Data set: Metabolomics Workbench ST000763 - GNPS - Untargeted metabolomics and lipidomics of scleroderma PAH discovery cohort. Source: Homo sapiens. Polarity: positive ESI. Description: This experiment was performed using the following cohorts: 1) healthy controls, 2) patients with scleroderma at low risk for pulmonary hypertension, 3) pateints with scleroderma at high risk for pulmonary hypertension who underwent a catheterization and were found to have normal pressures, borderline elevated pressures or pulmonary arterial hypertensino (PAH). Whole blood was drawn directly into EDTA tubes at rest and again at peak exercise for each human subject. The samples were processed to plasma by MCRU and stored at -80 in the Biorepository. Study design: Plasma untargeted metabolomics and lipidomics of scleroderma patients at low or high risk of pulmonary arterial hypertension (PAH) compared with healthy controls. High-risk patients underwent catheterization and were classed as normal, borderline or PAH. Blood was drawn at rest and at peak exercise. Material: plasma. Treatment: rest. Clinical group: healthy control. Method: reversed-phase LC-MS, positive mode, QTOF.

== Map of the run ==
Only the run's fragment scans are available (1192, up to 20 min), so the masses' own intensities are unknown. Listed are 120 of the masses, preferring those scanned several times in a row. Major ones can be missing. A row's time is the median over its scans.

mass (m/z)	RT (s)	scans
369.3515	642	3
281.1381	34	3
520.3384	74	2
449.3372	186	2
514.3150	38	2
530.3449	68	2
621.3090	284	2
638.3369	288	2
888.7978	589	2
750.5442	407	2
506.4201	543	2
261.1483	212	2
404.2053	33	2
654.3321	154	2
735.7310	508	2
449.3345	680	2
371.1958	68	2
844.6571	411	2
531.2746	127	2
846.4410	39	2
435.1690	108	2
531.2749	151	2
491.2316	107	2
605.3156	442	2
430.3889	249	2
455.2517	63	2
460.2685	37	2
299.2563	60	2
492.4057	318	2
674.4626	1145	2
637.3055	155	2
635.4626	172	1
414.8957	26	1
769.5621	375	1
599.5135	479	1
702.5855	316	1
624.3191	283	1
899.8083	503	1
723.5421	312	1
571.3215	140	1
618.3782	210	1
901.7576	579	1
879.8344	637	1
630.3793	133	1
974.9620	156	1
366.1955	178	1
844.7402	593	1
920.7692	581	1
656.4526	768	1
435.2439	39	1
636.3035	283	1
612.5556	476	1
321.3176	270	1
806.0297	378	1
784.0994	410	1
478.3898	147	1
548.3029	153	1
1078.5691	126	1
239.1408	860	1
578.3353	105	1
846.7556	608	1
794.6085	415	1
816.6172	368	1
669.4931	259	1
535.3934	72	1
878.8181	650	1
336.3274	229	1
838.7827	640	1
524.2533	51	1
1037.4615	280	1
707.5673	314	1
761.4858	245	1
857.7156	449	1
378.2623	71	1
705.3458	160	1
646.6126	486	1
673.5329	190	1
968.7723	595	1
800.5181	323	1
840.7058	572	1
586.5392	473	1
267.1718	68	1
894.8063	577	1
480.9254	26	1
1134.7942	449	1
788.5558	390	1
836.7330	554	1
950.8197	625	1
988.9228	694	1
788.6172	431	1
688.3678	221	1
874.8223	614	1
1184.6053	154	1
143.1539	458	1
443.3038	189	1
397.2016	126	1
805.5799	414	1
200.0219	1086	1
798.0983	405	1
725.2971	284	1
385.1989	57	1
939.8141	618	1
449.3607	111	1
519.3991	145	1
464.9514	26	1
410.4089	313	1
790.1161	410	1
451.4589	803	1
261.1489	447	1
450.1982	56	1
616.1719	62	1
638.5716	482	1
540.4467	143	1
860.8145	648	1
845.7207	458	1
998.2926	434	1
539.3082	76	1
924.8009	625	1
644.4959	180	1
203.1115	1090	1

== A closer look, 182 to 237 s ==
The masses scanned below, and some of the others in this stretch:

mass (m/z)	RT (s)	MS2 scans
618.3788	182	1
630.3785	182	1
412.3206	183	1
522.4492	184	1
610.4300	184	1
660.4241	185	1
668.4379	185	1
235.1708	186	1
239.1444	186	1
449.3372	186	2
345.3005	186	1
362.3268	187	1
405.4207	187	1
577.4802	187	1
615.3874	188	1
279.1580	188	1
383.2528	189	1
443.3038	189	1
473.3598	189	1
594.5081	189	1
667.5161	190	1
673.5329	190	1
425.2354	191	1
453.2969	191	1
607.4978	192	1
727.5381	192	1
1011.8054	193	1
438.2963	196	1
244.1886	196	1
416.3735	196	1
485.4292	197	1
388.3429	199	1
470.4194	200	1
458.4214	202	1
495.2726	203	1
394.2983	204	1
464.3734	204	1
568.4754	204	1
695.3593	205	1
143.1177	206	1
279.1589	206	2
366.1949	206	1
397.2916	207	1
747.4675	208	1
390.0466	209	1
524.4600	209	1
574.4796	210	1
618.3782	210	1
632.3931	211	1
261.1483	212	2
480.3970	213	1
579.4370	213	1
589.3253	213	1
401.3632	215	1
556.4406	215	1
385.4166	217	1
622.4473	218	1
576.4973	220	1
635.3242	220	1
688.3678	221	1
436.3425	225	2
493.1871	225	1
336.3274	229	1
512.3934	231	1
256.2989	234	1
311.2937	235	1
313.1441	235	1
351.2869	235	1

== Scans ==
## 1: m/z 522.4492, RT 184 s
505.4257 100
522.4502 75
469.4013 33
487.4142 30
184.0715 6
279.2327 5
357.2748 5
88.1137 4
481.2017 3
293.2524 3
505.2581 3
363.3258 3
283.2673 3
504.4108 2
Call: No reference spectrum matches. No confident formula. Losses from the precursor: NH3 to 505.4257, H2O + NH3 to 487.4142.

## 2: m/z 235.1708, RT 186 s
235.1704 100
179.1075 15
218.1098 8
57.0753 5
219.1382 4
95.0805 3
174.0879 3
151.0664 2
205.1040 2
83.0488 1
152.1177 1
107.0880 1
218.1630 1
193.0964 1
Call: [M+H]+ of C15H22O2; a weak lead is 3,5-Ditert-butyl-4-hydroxybenzaldehyde, CC(C)(C)c1cc(C=O)cc(C(C)(C)C)c1O or something close to it.

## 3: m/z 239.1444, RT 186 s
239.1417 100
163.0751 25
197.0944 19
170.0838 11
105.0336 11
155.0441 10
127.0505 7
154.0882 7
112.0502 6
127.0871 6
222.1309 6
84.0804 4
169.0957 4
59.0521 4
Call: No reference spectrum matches. No confident formula.

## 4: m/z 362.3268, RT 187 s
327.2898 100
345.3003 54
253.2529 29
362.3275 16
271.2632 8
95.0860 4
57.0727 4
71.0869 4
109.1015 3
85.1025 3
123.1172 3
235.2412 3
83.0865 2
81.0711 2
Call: Likely the lipid MG 17:0 (C20H40O4, [M+NH4]+). (p = 0.83).
Peak formulas, by exact mass:
- 362.3275 = C20H44NO4+ precursor
- 345.3003 = C20H41O4+ loss of NH3
- 327.2898 = C20H39O3+ loss of H2O + NH3
- 271.2632 = C17H35O2+ loss of C3H9NO2
- 253.2529 = C17H33O+
- 95.0860 = C7H11+

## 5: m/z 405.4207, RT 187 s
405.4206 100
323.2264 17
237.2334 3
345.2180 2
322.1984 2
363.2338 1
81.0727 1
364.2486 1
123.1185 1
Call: Best ion formula, uncertain: C27H53N2+.

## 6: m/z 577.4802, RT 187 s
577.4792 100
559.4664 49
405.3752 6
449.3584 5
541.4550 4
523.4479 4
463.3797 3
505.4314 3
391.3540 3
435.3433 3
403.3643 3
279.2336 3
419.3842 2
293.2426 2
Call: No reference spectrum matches. Tentative formulas, best first: C31H65N2O7+, score 0.63. Top candidate: [M+H]+ of C31H64N2O7. Under C31H65N2O7+: assigned ions: 559.4664 C31H63N2O6+, 523.4479 C31H59N2O4+, 463.3797 C29H51O4+, 449.3584 C23H49N2O6+, 435.3433 C22H47N2O6+, 419.3842 C23H51N2O4+, 391.3540 C21H47N2O4+, 293.2426 C14H33N2O4+, 279.2336 C18H31O2+.

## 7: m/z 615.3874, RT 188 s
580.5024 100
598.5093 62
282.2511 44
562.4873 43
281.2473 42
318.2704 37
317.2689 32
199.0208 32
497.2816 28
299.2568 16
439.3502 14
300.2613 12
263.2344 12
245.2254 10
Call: Ion formula C34H56NaO8+; adduct and structure open. This ion alone may not settle the call.

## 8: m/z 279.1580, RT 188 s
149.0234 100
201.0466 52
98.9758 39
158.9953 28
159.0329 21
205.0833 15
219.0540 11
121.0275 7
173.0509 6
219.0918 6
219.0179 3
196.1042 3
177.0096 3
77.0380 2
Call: Probably not a sample metabolite as such: calcium adduct ion, CaC10H27N2O4+. (p = 0.73)

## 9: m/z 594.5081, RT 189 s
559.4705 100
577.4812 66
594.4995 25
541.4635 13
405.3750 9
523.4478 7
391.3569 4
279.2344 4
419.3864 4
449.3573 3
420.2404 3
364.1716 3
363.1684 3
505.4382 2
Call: Ion C36H68NO5+, likely [M+NH4]+ of C36H64O5; structure open. (p = 0.87).
Peak formulas, by exact mass:
- 577.4812 = C36H65O5+ loss of NH3
- 559.4705 = C36H63O4+ loss of H2O + NH3
- 541.4635 = C36H61O3+ loss of 2 H2O + NH3
- 405.3750 = C27H49O2+ loss of C9H19NO3
- 391.3569 = C26H47O2+
- 279.2344 = C18H31O2+

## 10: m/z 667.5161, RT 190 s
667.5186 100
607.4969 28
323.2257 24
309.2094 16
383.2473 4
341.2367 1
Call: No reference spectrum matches. Tentative formulas, best first: C38H72N2O5P+, score 0.10. Losses from the precursor: C2H4O2 to 607.4969.

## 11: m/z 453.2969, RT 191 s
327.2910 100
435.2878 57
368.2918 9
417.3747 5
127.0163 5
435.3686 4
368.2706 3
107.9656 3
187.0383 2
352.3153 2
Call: Ion C22H46O7P+, likely [M+H]+ of C22H45O7P; structure open. (p = 0.82).
Peak formulas, by exact mass:
- 435.2878 = C22H44O6P+ loss of H2O
- 327.2910 = C20H39O3+ loss of C2H7O4P
- 127.0163 = C2H8O4P+
Structure candidates for C22H45O7P [M+H]+, most likely first:
- CCCCCCCCCCCCCCCCC(=O)OCC(O)COP(=O)(OC)OC (in silico): 0.15
- not listed: 0.85

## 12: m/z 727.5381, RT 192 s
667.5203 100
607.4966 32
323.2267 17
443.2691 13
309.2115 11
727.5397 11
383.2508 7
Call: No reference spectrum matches. Tentative formulas, best first: C40H76N2O7P+, score 0.24. Losses from the precursor: C2H4O2 to 667.5203.

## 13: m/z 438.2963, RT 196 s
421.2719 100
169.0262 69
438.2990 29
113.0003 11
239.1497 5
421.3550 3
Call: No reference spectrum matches. Tentative formulas, best first: C21H45NO6P+, score 0.70. Under C21H45NO6P+: assigned product ions: 421.2719 C21H42O6P+, 169.0262 C4H10O5P+, 113.0003 CH6O4P+. Losses from the precursor: NH3 to 421.2719.

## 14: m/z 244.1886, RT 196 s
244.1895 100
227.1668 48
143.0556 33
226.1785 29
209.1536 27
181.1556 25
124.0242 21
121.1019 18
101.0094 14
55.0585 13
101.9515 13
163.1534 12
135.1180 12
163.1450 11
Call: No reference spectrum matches. No confident formula. Losses from the precursor: H2O to 226.1785.

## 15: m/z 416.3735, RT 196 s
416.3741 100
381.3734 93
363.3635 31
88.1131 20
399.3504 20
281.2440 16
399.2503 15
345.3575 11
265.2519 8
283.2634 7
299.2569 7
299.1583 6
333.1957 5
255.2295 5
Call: Best ion formula, uncertain: C24H50NO4+. A better scan would help confirm this.

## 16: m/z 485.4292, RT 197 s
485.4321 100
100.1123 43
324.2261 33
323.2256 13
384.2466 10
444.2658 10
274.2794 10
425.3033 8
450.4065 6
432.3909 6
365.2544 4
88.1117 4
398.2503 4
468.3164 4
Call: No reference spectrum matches. No confident formula. Low-mass fragments fit 100.1123 C6H14N+, 88.1117 C5H14N+.

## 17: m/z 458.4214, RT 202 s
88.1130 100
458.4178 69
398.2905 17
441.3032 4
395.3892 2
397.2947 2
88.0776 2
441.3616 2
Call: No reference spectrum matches. Tentative formulas, best first: C27H56NO4+, score 0.65. Low-mass fragments fit 88.1130 C5H14N+.

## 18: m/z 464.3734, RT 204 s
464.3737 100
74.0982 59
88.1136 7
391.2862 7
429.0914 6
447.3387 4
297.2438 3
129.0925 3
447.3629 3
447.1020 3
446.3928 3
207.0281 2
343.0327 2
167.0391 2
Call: Best ion formula, uncertain: C28H50NO4+. A better scan would help confirm this.

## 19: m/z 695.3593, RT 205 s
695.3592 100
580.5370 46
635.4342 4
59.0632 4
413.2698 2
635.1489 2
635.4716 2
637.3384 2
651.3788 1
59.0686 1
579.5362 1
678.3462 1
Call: Best ion formula, uncertain: C35H57N2O8P2+. This ion alone may not settle the call.

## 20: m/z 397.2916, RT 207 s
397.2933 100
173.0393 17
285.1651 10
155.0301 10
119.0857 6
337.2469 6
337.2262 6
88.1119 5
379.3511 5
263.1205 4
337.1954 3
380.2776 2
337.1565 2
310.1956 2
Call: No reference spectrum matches. No confident formula. Low-mass fragments fit 119.0857 C9H11+, 88.1119 C5H14N+.

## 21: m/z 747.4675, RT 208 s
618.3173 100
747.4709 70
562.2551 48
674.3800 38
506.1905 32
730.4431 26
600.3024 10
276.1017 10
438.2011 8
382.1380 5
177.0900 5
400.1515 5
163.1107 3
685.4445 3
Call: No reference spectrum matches. Tentative formulas, best first: C43H63N4O7+, score 0.21. Losses from the precursor: NH3 to 730.4431.

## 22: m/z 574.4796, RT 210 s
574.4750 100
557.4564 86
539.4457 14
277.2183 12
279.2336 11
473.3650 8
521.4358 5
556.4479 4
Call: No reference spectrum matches. Tentative formulas, best first: C36H64NO4+, score 0.46. Losses from the precursor: NH3 to 557.4564, H2O + NH3 to 539.4457.

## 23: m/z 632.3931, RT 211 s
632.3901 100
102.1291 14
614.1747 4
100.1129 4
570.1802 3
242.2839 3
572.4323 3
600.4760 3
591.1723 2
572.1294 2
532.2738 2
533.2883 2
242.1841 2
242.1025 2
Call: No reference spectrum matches. No confident formula. Low-mass fragments fit 102.1291 C6H16N+, 100.1129 C6H14N+.

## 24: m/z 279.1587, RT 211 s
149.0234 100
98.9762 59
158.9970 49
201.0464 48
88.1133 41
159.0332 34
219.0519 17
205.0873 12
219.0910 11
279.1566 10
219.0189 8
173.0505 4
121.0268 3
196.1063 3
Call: Best ion formula, uncertain: C16H23O4+. May be an in-source fragment. Much of the strong signal is not assigned to this ion.

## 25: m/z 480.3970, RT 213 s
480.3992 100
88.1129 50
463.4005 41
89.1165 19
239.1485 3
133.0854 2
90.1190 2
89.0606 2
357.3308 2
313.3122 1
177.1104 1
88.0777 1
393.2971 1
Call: Best ion formula, uncertain: C29H52NO4+. The selected precursor is its M+2 isotope peak.

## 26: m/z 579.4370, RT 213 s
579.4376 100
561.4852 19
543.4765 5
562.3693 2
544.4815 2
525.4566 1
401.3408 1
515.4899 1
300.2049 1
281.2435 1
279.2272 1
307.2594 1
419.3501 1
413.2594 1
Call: Ion formula C36H60NaO4+; adduct and structure open. This ion alone may not settle the call.

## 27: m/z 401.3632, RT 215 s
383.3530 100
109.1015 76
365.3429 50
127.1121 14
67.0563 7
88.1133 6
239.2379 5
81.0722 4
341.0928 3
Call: Ion C24H49O4+, likely [M+H]+ of C24H48O4; structure open. (p = 1.00).
Peak formulas, by exact mass:
- 383.3530 = C24H47O3+ loss of H2O
- 365.3429 = C24H45O2+ loss of 2 H2O
- 239.2379 = C16H31O+ loss of C8H18O3
- 127.1121 = C8H15O+
- 109.1015 = C8H13+

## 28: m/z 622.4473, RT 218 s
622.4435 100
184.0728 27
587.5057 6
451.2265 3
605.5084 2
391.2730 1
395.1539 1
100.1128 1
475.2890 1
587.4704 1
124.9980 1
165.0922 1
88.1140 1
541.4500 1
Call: [M+H]+ of PC 24:0, C32H64NO8P (rule-based lipid annotation).
Peak formulas, by exact mass:
- 622.4435 = C32H65NO8P+ precursor
- 184.0728 = C5H15NO4P+

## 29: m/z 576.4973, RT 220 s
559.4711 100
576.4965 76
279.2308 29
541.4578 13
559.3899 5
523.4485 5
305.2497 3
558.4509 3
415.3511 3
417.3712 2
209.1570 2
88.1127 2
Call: Ion C36H66NO4+, likely [M+NH4]+ of C36H62O4; structure open. (p = 0.95).
Peak formulas, by exact mass:
- 576.4965 = C36H66NO4+ precursor
- 559.4711 = C36H63O4+ loss of NH3
- 279.2308 = C18H31O2+

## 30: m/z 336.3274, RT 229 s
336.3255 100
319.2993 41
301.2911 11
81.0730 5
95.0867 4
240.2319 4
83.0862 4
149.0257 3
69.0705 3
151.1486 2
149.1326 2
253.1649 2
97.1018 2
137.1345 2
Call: Ion formula C22H42NO+; adduct and structure open. (p = 0.99).
Peak formulas, by exact mass:
- 336.3255 = C22H42NO+ precursor
- 319.2993 = C22H39O+ loss of NH3
- 301.2911 = C22H37+ loss of H2O + NH3
- 240.2319 = C15H30NO+ loss of C7H12
- 151.1486 = C11H19+ loss of C11H23NO
- 149.1326 = C11H17+ loss of C11H25NO
- 97.1018 = C7H13+
- 95.0867 = C7H11+
- 83.0862 = C6H11+
- 69.0705 = C5H9+

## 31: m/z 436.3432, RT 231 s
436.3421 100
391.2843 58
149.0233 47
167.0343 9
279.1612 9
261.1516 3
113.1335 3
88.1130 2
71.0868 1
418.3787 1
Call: Ion C26H46NO4+, likely [M+NH4]+ of C26H42O4; structure open. (p = 0.94).
Peak formulas, by exact mass:
- 436.3421 = C26H46NO4+ precursor
- 391.2843 = C24H39O4+ loss of C2H7N
- 279.1612 = C16H23O4+ loss of C10H23N
- 167.0343 = C8H7O4+
- 149.0233 = C8H5O3+
- 113.1335 = C8H17+

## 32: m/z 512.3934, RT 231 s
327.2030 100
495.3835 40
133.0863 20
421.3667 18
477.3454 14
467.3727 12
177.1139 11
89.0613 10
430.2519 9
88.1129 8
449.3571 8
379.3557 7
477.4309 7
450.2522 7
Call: Ion formula C29H54NO6+; adduct and structure open. A better scan would help confirm this. (p = 0.90).
Peak formulas, by exact mass:
- 467.3727 = C28H51O5+ loss of CH3NO
- 421.3667 = C27H49O3+ loss of C2H5NO3
- 379.3557 = C25H47O2+ loss of C4H7NO4
- 327.2030 = C17H29NO5+•

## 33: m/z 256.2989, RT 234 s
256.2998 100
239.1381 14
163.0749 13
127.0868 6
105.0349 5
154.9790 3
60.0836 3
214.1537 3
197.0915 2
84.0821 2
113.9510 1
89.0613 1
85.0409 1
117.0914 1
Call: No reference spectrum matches. No confident formula.

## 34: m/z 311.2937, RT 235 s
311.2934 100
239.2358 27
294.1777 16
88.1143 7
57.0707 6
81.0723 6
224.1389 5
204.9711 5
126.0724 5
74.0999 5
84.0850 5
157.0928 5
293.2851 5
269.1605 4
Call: Ion formula C20H39O2+; adduct and structure open.

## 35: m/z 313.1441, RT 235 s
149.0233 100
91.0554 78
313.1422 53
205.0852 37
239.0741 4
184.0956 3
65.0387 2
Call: Likely Benzyl butyl phthalate, CCCCOC(=O)c1ccccc1C(=O)OCc1ccccc1 or a close isomer (C19H20O4, [M+H]+). (p = 0.81). Likely class: Benzene and substituted derivatives.
Peak formulas, by exact mass:
- 313.1422 = C19H21O4+ precursor
- 205.0852 = C12H13O3+ loss of C7H8O
- 149.0233 = C8H5O3+ loss of C11H16O
- 91.0554 = C7H7+
Structure candidates for C19H20O4 [M+H]+, most likely first:
- Benzyl butyl phthalate, CCCCOC(=O)c1ccccc1C(=O)OCc1ccccc1: 0.45
- not listed: 0.55

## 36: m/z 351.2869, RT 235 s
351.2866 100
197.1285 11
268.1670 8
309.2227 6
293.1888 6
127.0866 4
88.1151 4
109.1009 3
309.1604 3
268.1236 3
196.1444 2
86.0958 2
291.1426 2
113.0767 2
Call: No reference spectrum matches. No confident formula. Low-mass fragments fit 109.1009 C8H13+, 86.0958 C5H12N+. Possible markers: 86.0958 (leucine or isoleucine immonium).

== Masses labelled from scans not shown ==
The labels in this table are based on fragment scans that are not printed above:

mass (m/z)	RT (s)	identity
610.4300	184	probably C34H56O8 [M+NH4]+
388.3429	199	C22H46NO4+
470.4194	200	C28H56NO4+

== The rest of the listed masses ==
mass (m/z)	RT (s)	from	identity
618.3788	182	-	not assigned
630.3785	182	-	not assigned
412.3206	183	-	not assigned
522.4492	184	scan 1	not assigned
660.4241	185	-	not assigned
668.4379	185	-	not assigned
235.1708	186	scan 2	tentatively 3,5-Ditert-butyl-4-hydroxybenzaldehyde or an isomer, C15H22O2 [M+H]+, usually a lab contaminant
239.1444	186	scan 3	not assigned
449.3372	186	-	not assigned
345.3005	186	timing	probably [M+H]+ of the molecule that gives 362.3268 (likely MG 17:0)
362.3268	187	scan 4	likely MG 17:0, C20H40O4 [M+NH4]+
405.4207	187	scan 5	tentatively C27H53N2+
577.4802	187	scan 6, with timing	probably [M+H]+ of the molecule that gives 594.5081 (C36H64O5)
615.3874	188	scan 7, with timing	probably [M+Na]+ of the molecule that gives 610.4300 (C34H56O8)
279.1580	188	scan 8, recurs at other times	probably a calcium adduct ion (perhaps background, or a peak's tail)
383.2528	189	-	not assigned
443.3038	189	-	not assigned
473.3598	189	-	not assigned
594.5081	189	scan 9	probably C36H64O5 [M+NH4]+
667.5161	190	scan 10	not assigned
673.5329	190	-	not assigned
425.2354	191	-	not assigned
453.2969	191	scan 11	probably C22H45O7P [M+H]+
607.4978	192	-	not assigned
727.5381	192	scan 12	not assigned
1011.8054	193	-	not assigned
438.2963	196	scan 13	not assigned
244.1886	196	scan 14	not assigned
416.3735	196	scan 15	tentatively C24H50NO4+
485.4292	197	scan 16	not assigned
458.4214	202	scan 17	not assigned
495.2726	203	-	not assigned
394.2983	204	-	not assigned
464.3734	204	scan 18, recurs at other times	tentatively C28H50NO4+ (perhaps background, or a peak's tail)
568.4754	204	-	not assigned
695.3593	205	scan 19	tentatively C35H57N2O8P2+
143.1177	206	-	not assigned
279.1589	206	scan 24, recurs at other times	tentatively C16H23O4+ (the spectrum may be mixed) (perhaps background, or a peak's tail)
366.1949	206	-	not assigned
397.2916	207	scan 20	not assigned
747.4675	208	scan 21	not assigned
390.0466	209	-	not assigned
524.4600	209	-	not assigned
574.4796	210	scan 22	not assigned
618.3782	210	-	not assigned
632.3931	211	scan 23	not assigned
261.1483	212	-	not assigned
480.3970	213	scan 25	perhaps an isotope peak of C29H52NO4+
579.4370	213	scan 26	probably C36H60NaO4+
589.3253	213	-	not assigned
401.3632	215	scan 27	probably C24H48O4 [M+H]+
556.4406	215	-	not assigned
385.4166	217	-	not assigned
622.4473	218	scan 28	PC 24:0, C32H64NO8P [M+H]+
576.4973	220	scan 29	probably C36H62O4 [M+NH4]+
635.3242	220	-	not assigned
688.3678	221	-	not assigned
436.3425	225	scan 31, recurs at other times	probably C26H42O4 [M+NH4]+ (perhaps background, or a peak's tail)
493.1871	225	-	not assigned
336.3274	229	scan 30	C22H42NO+
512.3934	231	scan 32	probably C29H54NO6+
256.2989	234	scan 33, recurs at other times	not assigned (perhaps background, or a peak's tail)
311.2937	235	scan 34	probably C20H39O2+
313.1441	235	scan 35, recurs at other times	likely Benzyl butyl phthalate or an isomer, C19H20O4 [M+H]+, usually a lab contaminant (perhaps background, or a peak's tail)
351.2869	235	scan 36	not assigned

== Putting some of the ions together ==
- At 184 s, 2 masses probably come from one molecule, C34H56O8: 610.4300 [M+NH4]+ and 615.3874 [M+Na]+.
- At 187 s, 2 masses probably come from one molecule, likely MG 17:0 (C20H40O4): 362.3268 [M+NH4]+ and 345.3005 [M+H]+.
- At 189 s, 2 masses probably come from one molecule, C36H64O5: 594.5081 [M+NH4]+ and 577.4802 [M+H]+.